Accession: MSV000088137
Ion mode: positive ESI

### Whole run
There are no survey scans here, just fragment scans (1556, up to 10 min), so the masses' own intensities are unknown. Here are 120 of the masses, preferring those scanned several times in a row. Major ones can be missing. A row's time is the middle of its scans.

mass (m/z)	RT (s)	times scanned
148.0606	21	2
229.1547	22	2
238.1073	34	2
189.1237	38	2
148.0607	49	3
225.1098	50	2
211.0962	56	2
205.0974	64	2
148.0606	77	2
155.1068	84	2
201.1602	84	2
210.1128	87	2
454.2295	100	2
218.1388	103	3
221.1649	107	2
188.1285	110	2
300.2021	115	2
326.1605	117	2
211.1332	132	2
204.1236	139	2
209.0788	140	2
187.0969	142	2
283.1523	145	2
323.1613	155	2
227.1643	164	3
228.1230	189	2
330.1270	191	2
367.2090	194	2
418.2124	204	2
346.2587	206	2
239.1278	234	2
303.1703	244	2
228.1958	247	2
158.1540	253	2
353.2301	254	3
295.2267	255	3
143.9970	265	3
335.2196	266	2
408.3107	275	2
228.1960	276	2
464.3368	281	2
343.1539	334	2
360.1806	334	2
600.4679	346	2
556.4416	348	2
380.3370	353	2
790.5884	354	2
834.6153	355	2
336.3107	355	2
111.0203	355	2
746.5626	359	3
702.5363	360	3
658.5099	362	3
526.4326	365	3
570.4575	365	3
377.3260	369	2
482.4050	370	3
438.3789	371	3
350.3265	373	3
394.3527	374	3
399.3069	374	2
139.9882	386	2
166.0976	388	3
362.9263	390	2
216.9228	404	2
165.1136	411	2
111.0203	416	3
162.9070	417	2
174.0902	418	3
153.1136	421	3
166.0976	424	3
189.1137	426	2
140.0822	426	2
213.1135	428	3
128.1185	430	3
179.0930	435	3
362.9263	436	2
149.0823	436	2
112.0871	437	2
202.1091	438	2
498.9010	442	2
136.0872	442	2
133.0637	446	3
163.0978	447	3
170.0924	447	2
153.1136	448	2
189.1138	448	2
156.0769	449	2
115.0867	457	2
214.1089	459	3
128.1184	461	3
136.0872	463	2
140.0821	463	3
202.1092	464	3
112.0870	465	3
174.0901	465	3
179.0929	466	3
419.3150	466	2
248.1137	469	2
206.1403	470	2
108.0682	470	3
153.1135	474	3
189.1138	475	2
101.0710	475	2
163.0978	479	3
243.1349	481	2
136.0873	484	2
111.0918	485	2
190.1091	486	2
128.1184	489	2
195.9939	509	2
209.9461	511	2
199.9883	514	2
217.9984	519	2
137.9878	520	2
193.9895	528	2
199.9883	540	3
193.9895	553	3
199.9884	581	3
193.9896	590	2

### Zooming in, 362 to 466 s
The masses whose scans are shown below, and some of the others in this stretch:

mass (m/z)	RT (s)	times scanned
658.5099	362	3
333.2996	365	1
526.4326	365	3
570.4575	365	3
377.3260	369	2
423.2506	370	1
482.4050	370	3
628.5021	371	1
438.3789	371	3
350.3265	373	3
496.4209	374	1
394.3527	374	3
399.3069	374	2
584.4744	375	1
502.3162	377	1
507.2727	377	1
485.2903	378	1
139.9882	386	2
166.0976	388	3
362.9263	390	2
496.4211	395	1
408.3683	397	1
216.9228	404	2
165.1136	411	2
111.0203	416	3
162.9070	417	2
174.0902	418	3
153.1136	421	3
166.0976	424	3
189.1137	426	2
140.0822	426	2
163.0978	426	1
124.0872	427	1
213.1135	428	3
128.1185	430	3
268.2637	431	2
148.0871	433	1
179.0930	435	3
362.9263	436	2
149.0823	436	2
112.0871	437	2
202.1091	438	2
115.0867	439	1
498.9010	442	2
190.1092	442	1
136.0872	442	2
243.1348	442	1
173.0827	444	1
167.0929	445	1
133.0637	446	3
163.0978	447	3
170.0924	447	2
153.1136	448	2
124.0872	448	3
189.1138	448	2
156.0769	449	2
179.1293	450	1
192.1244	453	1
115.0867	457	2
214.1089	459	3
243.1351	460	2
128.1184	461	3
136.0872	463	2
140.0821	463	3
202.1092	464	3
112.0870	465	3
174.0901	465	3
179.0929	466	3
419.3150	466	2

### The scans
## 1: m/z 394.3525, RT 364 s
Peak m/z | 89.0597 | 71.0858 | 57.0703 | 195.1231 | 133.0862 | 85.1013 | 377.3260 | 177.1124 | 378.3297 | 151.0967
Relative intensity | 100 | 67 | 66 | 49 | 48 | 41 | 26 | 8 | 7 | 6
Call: C21H48NO5+; most likely C21H44O5 as [M+NH4]+. No structure assigned.
Assigned peaks: 377.3260: C21H45O5+ | 195.1231: C8H19O5+ | 151.0967: C6H15O4+ | 85.1013: C6H13+ | 71.0858: C5H11+ | 57.0703: C4H9+

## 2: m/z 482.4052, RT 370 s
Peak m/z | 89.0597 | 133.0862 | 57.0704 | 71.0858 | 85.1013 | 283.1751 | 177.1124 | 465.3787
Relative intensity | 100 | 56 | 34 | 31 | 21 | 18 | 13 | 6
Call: C25H56NO7+; most likely C25H52O7 as [M+NH4]+. No structure assigned. Likely class: Organooxygen compounds.
Assigned peaks: 465.3787: C25H53O7+ | 283.1751: C12H27O7+ | 85.1013: C6H13+ | 71.0858: C5H11+ | 57.0704: C4H9+

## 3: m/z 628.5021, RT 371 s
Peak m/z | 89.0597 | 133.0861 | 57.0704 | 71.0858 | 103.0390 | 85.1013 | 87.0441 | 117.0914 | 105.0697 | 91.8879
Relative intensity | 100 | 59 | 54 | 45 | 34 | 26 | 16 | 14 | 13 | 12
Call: C32H70NO10+; most likely C32H66O10 as [M+NH4]+. No structure assigned.
Chance of each structure for C32H66O10 [M+NH4]+: CCCCCCCCCCCCCCOCCOCCOCCOCCOCCOCCOCCOCCOCCO, p=0.50 | none of these, p=0.50
Assigned peaks: 133.0861: C6H13O3+ | 117.0914: C6H13O2+ | 105.0697: C8H9+ | 103.0390: C4H7O3+ | 89.0597: C4H9O2+ | 87.0441: C4H7O2+ | 85.1013: C6H13+ | 71.0858: C5H11+ | 57.0704: C4H9+

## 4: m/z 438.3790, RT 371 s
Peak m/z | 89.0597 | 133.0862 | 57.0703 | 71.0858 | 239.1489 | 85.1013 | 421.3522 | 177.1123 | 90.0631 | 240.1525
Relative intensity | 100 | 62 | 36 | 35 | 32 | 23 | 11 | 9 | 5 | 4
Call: C23H52NO6+; most likely C23H48O6 as [M+NH4]+. No structure assigned.
Assigned peaks: 421.3522: C23H49O6+ | 239.1489: C10H23O6+ | 85.1013: C6H13+ | 71.0858: C5H11+ | 57.0703: C4H9+

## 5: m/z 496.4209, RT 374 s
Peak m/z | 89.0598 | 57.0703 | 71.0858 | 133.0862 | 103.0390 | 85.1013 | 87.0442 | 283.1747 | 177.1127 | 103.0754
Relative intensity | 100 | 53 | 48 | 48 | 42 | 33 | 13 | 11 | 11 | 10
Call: C26H58NO7+; most likely C26H54O7 as [M+NH4]+. No structure assigned.
Chance of each structure for C26H54O7 [M+NH4]+: 3,6,9,12,15,18-Hexaoxadotriacontan-1-ol, CCCCCCCCCCCCCCOCCOCCOCCOCCOCCOCCO, p=0.48 | none of these, p=0.52
Assigned peaks: 283.1747: C12H27O7+ | 103.0754: C5H11O2+ | 103.0390: C4H7O3+ | 87.0442: C4H7O2+ | 85.1013: C6H13+ | 71.0858: C5H11+ | 57.0703: C4H9+

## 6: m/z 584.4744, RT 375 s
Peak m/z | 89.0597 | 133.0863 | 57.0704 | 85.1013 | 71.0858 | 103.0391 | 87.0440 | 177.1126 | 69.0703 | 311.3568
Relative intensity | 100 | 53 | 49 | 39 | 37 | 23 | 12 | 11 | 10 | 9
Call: C30H66NO9+; most likely C30H62O9 as [M+NH4]+. No structure assigned. Likely class: Organooxygen compounds.
Chance of each structure for C30H62O9 [M+NH4]+: CCCCCCCCCCCCCCOCCOCCOCCOCCOCCOCCOCCOCCO, p=0.50 | none of these, p=0.50
Assigned peaks: 177.1126: C8H17O4+ | 133.0863: C6H13O3+ | 103.0391: C4H7O3+ | 89.0597: C4H9O2+ | 87.0440: C4H7O2+ | 85.1013: C6H13+ | 71.0858: C5H11+ | 69.0703: C5H9+ | 57.0704: C4H9+

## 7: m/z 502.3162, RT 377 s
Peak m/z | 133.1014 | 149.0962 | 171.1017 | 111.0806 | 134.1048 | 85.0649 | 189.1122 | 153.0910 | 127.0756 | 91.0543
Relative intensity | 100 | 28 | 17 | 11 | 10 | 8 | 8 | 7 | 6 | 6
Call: [M+NH4]+ of C29H40O6; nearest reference O1C(c2ccc(CCC)cc2)OC(C(O)CO)C2OC(c3ccc(CCC)cc3)OC(CCC)C12, or a close isomer.
Assigned peaks: 189.1122: C9H17O4+ | 171.1017: C9H15O3+ | 153.0910: C9H13O2+ | 149.0962: C10H13O+ | 133.1014: C10H13+ | 91.0543: C7H7+ | 85.0649: C5H9O+

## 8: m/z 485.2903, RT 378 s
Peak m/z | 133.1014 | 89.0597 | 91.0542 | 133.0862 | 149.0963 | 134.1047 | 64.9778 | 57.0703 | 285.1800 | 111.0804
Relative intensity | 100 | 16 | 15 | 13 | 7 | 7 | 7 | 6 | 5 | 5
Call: Comes out with scan 7, and the two masses fit one molecule, C29H40O6, as [M+NH4]+ there and [M+H]+ here. C29H40O6, [M+H]+: CCCC1OC(c2ccc(CCC)cc2)OC2C(C(O)CO)OC(c3ccc(CCC)cc3)OC12 or an isomer (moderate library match).
Assigned peaks: 149.0963: C10H13O+ | 133.1014: C10H13+ | 111.0804: C7H11O+ | 91.0542: C7H7+

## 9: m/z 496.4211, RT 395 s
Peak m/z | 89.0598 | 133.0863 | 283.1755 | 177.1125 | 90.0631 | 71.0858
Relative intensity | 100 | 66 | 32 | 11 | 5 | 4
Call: C26H58NO7+; most likely C26H54O7 as [M+NH4]+. No structure assigned. Likely class: Organooxygen compounds.
Assigned peaks: 283.1755: C12H27O7+ | 71.0858: C5H11+

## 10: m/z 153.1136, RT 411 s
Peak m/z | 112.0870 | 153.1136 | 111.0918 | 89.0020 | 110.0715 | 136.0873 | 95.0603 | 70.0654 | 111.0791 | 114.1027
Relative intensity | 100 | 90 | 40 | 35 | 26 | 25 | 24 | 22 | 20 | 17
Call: Ion formula C7H13N4+; adduct and structure open.
Assigned peaks: 153.1136: C7H13N4+ (precursor) | 136.0873: C7H10N3+ | 114.1027: C5H12N3+ | 112.0870: C5H10N3+ | 111.0918: C6H11N2+ | 110.0715: C5H8N3+ | 95.0603: C5H7N2+ | 70.0654: C4H8N+

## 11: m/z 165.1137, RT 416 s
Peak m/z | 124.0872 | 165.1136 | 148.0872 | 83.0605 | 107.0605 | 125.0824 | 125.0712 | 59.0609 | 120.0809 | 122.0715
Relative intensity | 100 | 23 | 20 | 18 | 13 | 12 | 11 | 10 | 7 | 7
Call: Ion formula C8H13N4+; adduct and structure open.
Assigned peaks: 165.1136: C8H13N4+ (precursor) | 148.0872: C8H10N3+ | 125.0824: C5H9N4+ | 124.0872: C6H10N3+ | 122.0715: C6H8N3+ | 107.0605: C6H7N2+ | 83.0605: C4H7N2+ | 59.0609: C2H7N2+

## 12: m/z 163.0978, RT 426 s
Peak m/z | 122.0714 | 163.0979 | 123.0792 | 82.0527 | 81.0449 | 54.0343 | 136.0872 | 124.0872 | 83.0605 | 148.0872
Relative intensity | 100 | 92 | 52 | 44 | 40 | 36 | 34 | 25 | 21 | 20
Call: Ion formula C8H11N4+; adduct and structure open.
Assigned peaks: 163.0979: C8H11N4+ (precursor) | 136.0872: C7H10N3+ | 124.0872: C6H10N3+ | 123.0792: C6H9N3+• | 122.0714: C6H8N3+ | 83.0605: C4H7N2+ | 81.0449: C4H5N2+ | 54.0343: C3H4N+

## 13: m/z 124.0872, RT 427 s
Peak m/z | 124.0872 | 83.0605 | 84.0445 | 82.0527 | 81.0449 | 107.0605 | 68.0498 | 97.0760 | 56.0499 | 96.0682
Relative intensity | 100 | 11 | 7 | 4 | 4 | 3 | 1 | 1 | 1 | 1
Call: Ion formula C6H10N3+; adduct and structure open.
Assigned peaks: 124.0872: C6H10N3+ (precursor) | 107.0605: C6H7N2+ | 97.0760: C5H9N2+ | 83.0605: C4H7N2+ | 81.0449: C4H5N2+ | 68.0498: C4H6N+ | 56.0499: C3H6N+

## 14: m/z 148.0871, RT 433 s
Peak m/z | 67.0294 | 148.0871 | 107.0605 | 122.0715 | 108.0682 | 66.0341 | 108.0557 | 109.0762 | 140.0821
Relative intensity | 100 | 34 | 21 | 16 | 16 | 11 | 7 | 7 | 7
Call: Ion formula C8H10N3+; adduct and structure open.
Assigned peaks: 148.0871: C8H10N3+ (precursor) | 122.0715: C6H8N3+ | 109.0762: C6H9N2+ | 108.0682: C6H8N2+• | 108.0557: C5H6N3+ | 107.0605: C6H7N2+ | 67.0294: C3H3N2+ | 66.0341: C4H4N+

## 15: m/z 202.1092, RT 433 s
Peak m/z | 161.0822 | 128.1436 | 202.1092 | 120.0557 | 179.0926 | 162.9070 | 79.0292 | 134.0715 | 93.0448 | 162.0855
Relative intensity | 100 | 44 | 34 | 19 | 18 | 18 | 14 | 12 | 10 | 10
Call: Ion formula C10H12N5+; adduct and structure open.
Assigned peaks: 202.1092: C10H12N5+ (precursor) | 161.0822: C8H9N4+ | 134.0715: C7H8N3+ | 120.0557: C6H6N3+ | 93.0448: C5H5N2+ | 79.0292: C4H3N2+

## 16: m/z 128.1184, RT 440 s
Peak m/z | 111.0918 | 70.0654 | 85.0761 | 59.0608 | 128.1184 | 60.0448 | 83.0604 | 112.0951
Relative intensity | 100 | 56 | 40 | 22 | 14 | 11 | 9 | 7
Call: Ion formula C6H14N3+; adduct and structure open.
Chance of each structure for C6H13N3 [M+H]+: 2-(2-methyl-4,5-dihydroimidazol-1-yl)ethanamine, CC1=NCCN1CCN, p=0.10 | none of these, p=0.90
Assigned peaks: 128.1184: C6H14N3+ (precursor) | 111.0918: C6H11N2+ | 85.0761: C4H9N2+ | 83.0604: C4H7N2+ | 70.0654: C4H8N+ | 59.0608: C2H7N2+

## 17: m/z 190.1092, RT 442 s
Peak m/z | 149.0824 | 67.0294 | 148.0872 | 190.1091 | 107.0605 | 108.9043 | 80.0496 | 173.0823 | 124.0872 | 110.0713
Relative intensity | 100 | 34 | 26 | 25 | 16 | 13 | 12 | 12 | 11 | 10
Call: Ion formula C9H12N5+; adduct and structure open.
Assigned peaks: 190.1091: C9H12N5+ (precursor) | 173.0823: C9H9N4+ | 149.0824: C7H9N4+ | 148.0872: C8H10N3+ | 124.0872: C6H10N3+ | 110.0713: C5H8N3+ | 107.0605: C6H7N2+ | 80.0496: C5H6N+ | 67.0294: C3H3N2+

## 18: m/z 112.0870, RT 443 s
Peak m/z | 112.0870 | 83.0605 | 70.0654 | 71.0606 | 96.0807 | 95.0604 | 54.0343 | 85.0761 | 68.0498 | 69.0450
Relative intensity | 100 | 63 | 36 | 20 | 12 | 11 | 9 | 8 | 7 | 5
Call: Ion formula C5H10N3+; adduct and structure open.
Assigned peaks: 112.0870: C5H10N3+ (precursor) | 95.0604: C5H7N2+ | 85.0761: C4H9N2+ | 83.0605: C4H7N2+ | 71.0606: C3H7N2+ | 70.0654: C4H8N+ | 69.0450: C3H5N2+ | 68.0498: C4H6N+ | 54.0343: C3H4N+

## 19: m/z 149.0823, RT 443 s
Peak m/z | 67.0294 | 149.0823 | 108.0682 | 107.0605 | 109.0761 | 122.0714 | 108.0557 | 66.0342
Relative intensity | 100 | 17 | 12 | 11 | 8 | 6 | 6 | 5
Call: Ion formula C7H9N4+; adduct and structure open.
Assigned peaks: 149.0823: C7H9N4+ (precursor) | 122.0714: C6H8N3+ | 109.0761: C6H9N2+ | 108.0682: C6H8N2+• | 108.0557: C5H6N3+ | 107.0605: C6H7N2+ | 67.0294: C3H3N2+ | 66.0342: C4H4N+

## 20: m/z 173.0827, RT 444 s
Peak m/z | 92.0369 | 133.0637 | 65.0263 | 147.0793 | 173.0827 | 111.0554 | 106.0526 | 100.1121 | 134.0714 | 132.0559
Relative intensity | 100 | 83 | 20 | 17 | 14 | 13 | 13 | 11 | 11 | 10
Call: Ion formula C9H9N4+; adduct and structure open. May be an in-source fragment.
Assigned peaks: 173.0827: C9H9N4+ (precursor) | 147.0793: C8H9N3+• | 134.0714: C7H8N3+ | 133.0637: C7H7N3+• | 132.0559: C7H6N3+ | 106.0526: C6H6N2+• | 92.0369: C5H4N2+• | 65.0263: C4H3N+•

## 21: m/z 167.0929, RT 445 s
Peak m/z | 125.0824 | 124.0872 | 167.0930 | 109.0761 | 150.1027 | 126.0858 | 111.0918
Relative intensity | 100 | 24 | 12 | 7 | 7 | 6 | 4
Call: C7H11N4O+; most likely C7H10N4O as [M+H]+. No structure assigned. Likely class: Organonitrogen compounds.
Chance of each structure for C7H10N4O [M+H]+: CC(=O)Nc1nc(C)nc(C)n1 (in silico), p=0.06 | CC(=O)Nc1nnc(C)c(C)n1 (in silico), p=0.05 | N-[6-(methylamino)pyrimidin-4-yl]acetamide, CNc1cc(NC(C)=O)ncn1, p=0.04 | none of these, p=0.85
Assigned peaks: 167.0930: C7H11N4O+ (precursor) | 125.0824: C5H9N4+ | 124.0872: C6H10N3+ | 111.0918: C6H11N2+ | 109.0761: C6H9N2+

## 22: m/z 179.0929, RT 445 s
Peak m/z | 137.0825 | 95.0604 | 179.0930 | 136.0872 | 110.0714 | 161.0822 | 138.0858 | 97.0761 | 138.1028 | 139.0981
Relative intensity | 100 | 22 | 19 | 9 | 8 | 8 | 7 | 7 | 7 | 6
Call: Ion formula C8H11N4O+; adduct and structure open.
Assigned peaks: 179.0930: C8H11N4O+ (precursor) | 161.0822: C8H9N4+ | 137.0825: C6H9N4+ | 136.0872: C7H10N3+ | 110.0714: C5H8N3+ | 97.0761: C5H9N2+ | 95.0604: C5H7N2+

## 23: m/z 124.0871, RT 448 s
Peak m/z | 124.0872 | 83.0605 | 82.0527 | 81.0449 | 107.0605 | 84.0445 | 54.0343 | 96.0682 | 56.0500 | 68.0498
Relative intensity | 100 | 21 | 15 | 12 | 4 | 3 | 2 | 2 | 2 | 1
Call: Ion formula C6H10N3+; adduct and structure open.
Assigned peaks: 124.0872: C6H10N3+ (precursor) | 107.0605: C6H7N2+ | 83.0605: C4H7N2+ | 81.0449: C4H5N2+ | 68.0498: C4H6N+ | 56.0500: C3H6N+ | 54.0343: C3H4N+

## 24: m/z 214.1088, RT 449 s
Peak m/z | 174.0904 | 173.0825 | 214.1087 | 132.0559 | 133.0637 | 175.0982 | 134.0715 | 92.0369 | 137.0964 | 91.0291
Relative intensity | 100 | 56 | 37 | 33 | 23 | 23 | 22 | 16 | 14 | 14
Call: Ion formula C11H12N5+; adduct and structure open.
Assigned peaks: 214.1087: C11H12N5+ (precursor) | 175.0982: C9H11N4+ | 174.0904: C9H10N4+• | 173.0825: C9H9N4+ | 134.0715: C7H8N3+ | 133.0637: C7H7N3+• | 132.0559: C7H6N3+ | 92.0369: C5H4N2+• | 91.0291: C5H3N2+

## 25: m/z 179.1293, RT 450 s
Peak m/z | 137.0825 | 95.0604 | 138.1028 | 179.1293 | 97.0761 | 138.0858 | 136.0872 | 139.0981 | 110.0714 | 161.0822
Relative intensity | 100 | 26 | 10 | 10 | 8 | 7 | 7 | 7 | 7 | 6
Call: Ion formula C9H15N4+; adduct and structure open.
Assigned peaks: 179.1293: C9H15N4+ (precursor) | 139.0981: C6H11N4+ | 138.1028: C7H12N3+ | 137.0825: C6H9N4+ | 136.0872: C7H10N3+ | 110.0714: C5H8N3+ | 97.0761: C5H9N2+ | 95.0604: C5H7N2+

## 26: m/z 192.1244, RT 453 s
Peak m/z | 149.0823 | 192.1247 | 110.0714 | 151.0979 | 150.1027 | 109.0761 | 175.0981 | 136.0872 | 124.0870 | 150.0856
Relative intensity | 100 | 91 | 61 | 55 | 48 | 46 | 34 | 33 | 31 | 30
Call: Tentative composition C9H14N5+.
Assigned peaks: 192.1247: C9H14N5+ (precursor) | 175.0981: C9H11N4+ | 151.0979: C7H11N4+ | 150.1027: C8H12N3+ | 149.0823: C7H9N4+ | 136.0872: C7H10N3+ | 124.0870: C6H10N3+ | 110.0714: C5H8N3+ | 109.0761: C6H9N2+

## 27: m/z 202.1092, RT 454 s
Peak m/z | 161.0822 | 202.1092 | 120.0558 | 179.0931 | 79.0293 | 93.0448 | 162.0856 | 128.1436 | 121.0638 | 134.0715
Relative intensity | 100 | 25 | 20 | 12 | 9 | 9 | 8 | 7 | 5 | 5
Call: Ion formula C10H12N5+; adduct and structure open.
Assigned peaks: 202.1092: C10H12N5+ (precursor) | 161.0822: C8H9N4+ | 134.0715: C7H8N3+ | 120.0558: C6H6N3+ | 93.0448: C5H5N2+ | 79.0293: C4H3N2+

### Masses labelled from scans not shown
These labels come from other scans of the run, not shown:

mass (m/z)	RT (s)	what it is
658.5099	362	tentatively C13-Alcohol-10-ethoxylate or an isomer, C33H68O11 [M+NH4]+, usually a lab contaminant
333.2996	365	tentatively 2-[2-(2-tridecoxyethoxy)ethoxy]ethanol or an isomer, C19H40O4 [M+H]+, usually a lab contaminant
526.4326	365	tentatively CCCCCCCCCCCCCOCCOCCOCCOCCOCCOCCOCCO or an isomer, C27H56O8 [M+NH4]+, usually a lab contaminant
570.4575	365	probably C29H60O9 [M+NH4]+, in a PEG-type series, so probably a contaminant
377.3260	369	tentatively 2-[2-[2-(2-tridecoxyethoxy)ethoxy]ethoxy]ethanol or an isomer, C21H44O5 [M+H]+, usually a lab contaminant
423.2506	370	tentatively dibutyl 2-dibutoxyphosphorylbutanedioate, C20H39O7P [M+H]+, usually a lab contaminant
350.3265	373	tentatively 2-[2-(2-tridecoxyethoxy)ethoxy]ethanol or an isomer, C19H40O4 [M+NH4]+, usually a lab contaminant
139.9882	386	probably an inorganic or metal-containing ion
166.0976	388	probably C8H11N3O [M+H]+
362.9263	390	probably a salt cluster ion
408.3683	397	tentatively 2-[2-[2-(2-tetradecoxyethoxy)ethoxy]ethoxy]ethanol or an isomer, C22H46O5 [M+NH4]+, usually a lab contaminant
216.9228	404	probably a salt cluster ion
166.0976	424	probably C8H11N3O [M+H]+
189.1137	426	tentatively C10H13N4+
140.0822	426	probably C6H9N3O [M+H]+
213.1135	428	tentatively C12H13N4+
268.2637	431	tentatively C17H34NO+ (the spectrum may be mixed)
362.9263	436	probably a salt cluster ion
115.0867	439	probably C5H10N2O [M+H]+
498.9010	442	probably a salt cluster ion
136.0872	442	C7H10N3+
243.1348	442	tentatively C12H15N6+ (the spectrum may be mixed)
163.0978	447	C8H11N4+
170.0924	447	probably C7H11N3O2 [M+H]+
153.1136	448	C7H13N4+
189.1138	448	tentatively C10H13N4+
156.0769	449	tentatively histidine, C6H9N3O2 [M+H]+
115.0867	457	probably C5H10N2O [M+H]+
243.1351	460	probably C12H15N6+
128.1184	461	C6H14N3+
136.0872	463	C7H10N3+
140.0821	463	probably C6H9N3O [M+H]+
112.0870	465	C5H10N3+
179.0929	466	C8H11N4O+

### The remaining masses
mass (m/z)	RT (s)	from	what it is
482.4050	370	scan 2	probably C25H52O7 [M+NH4]+, in a PEG-type series, so probably a contaminant
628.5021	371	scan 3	probably C32H66O10 [M+NH4]+
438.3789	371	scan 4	probably C23H48O6 [M+NH4]+, in a PEG-type series, so probably a contaminant
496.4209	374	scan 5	probably C26H54O7 [M+NH4]+
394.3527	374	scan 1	probably C21H44O5 [M+NH4]+, in a PEG-type series, so probably a contaminant
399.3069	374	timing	probably [M+Na]+ of the molecule that gives 394.3527 (C21H44O5), in a PEG-type series, so probably a contaminant
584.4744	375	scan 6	probably C30H62O9 [M+NH4]+
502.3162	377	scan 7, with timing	probably [M+NH4]+ of the molecule that gives 485.2903 (C29H40O6)
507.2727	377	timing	probably [M+Na]+ of the molecule that gives 485.2903 (C29H40O6)
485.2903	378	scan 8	tentatively CCCc1ccc(C2OC(C(O)CO)C3OC(c4ccc(CCC)cc4)OC(CCC)C3O2)cc1 or an isomer, C29H40O6 [M+H]+
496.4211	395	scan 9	probably C26H54O7 [M+NH4]+
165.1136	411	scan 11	C8H13N4+
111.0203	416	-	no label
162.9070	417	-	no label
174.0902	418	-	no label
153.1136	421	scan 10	C7H13N4+
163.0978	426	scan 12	C8H11N4+
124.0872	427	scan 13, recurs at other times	C6H10N3+ (perhaps background, or a peak's tail)
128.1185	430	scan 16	C6H14N3+
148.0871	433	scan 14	C8H10N3+
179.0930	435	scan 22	C8H11N4O+
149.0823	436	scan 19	C7H9N4+
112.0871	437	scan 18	C5H10N3+
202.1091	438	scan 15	C10H12N5+
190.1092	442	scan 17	C9H12N5+
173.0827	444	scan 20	probably C9H9N4+
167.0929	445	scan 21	probably C7H10N4O [M+H]+
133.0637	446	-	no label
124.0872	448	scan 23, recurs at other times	C6H10N3+ (perhaps background, or a peak's tail)
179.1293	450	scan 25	C9H15N4+
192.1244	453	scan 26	tentatively C9H14N5+
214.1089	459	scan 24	C11H12N5+
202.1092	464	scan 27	C10H12N5+
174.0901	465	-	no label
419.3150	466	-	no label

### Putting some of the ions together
- At 374 s, 2 masses probably come from one molecule, C21H44O5, in a PEG-type series, so probably a contaminant: 394.3527 [M+NH4]+ and 399.3069 [M+Na]+.
- At 378 s, 3 masses probably come from one molecule, tentatively CCCc1ccc(C2OC(C(O)CO)C3OC(c4ccc(CCC)cc4)OC(CCC)C3O2)cc1 or an isomer (C29H40O6): 485.2903 [M+H]+, 507.2727 [M+Na]+ and 502.3162 [M+NH4]+.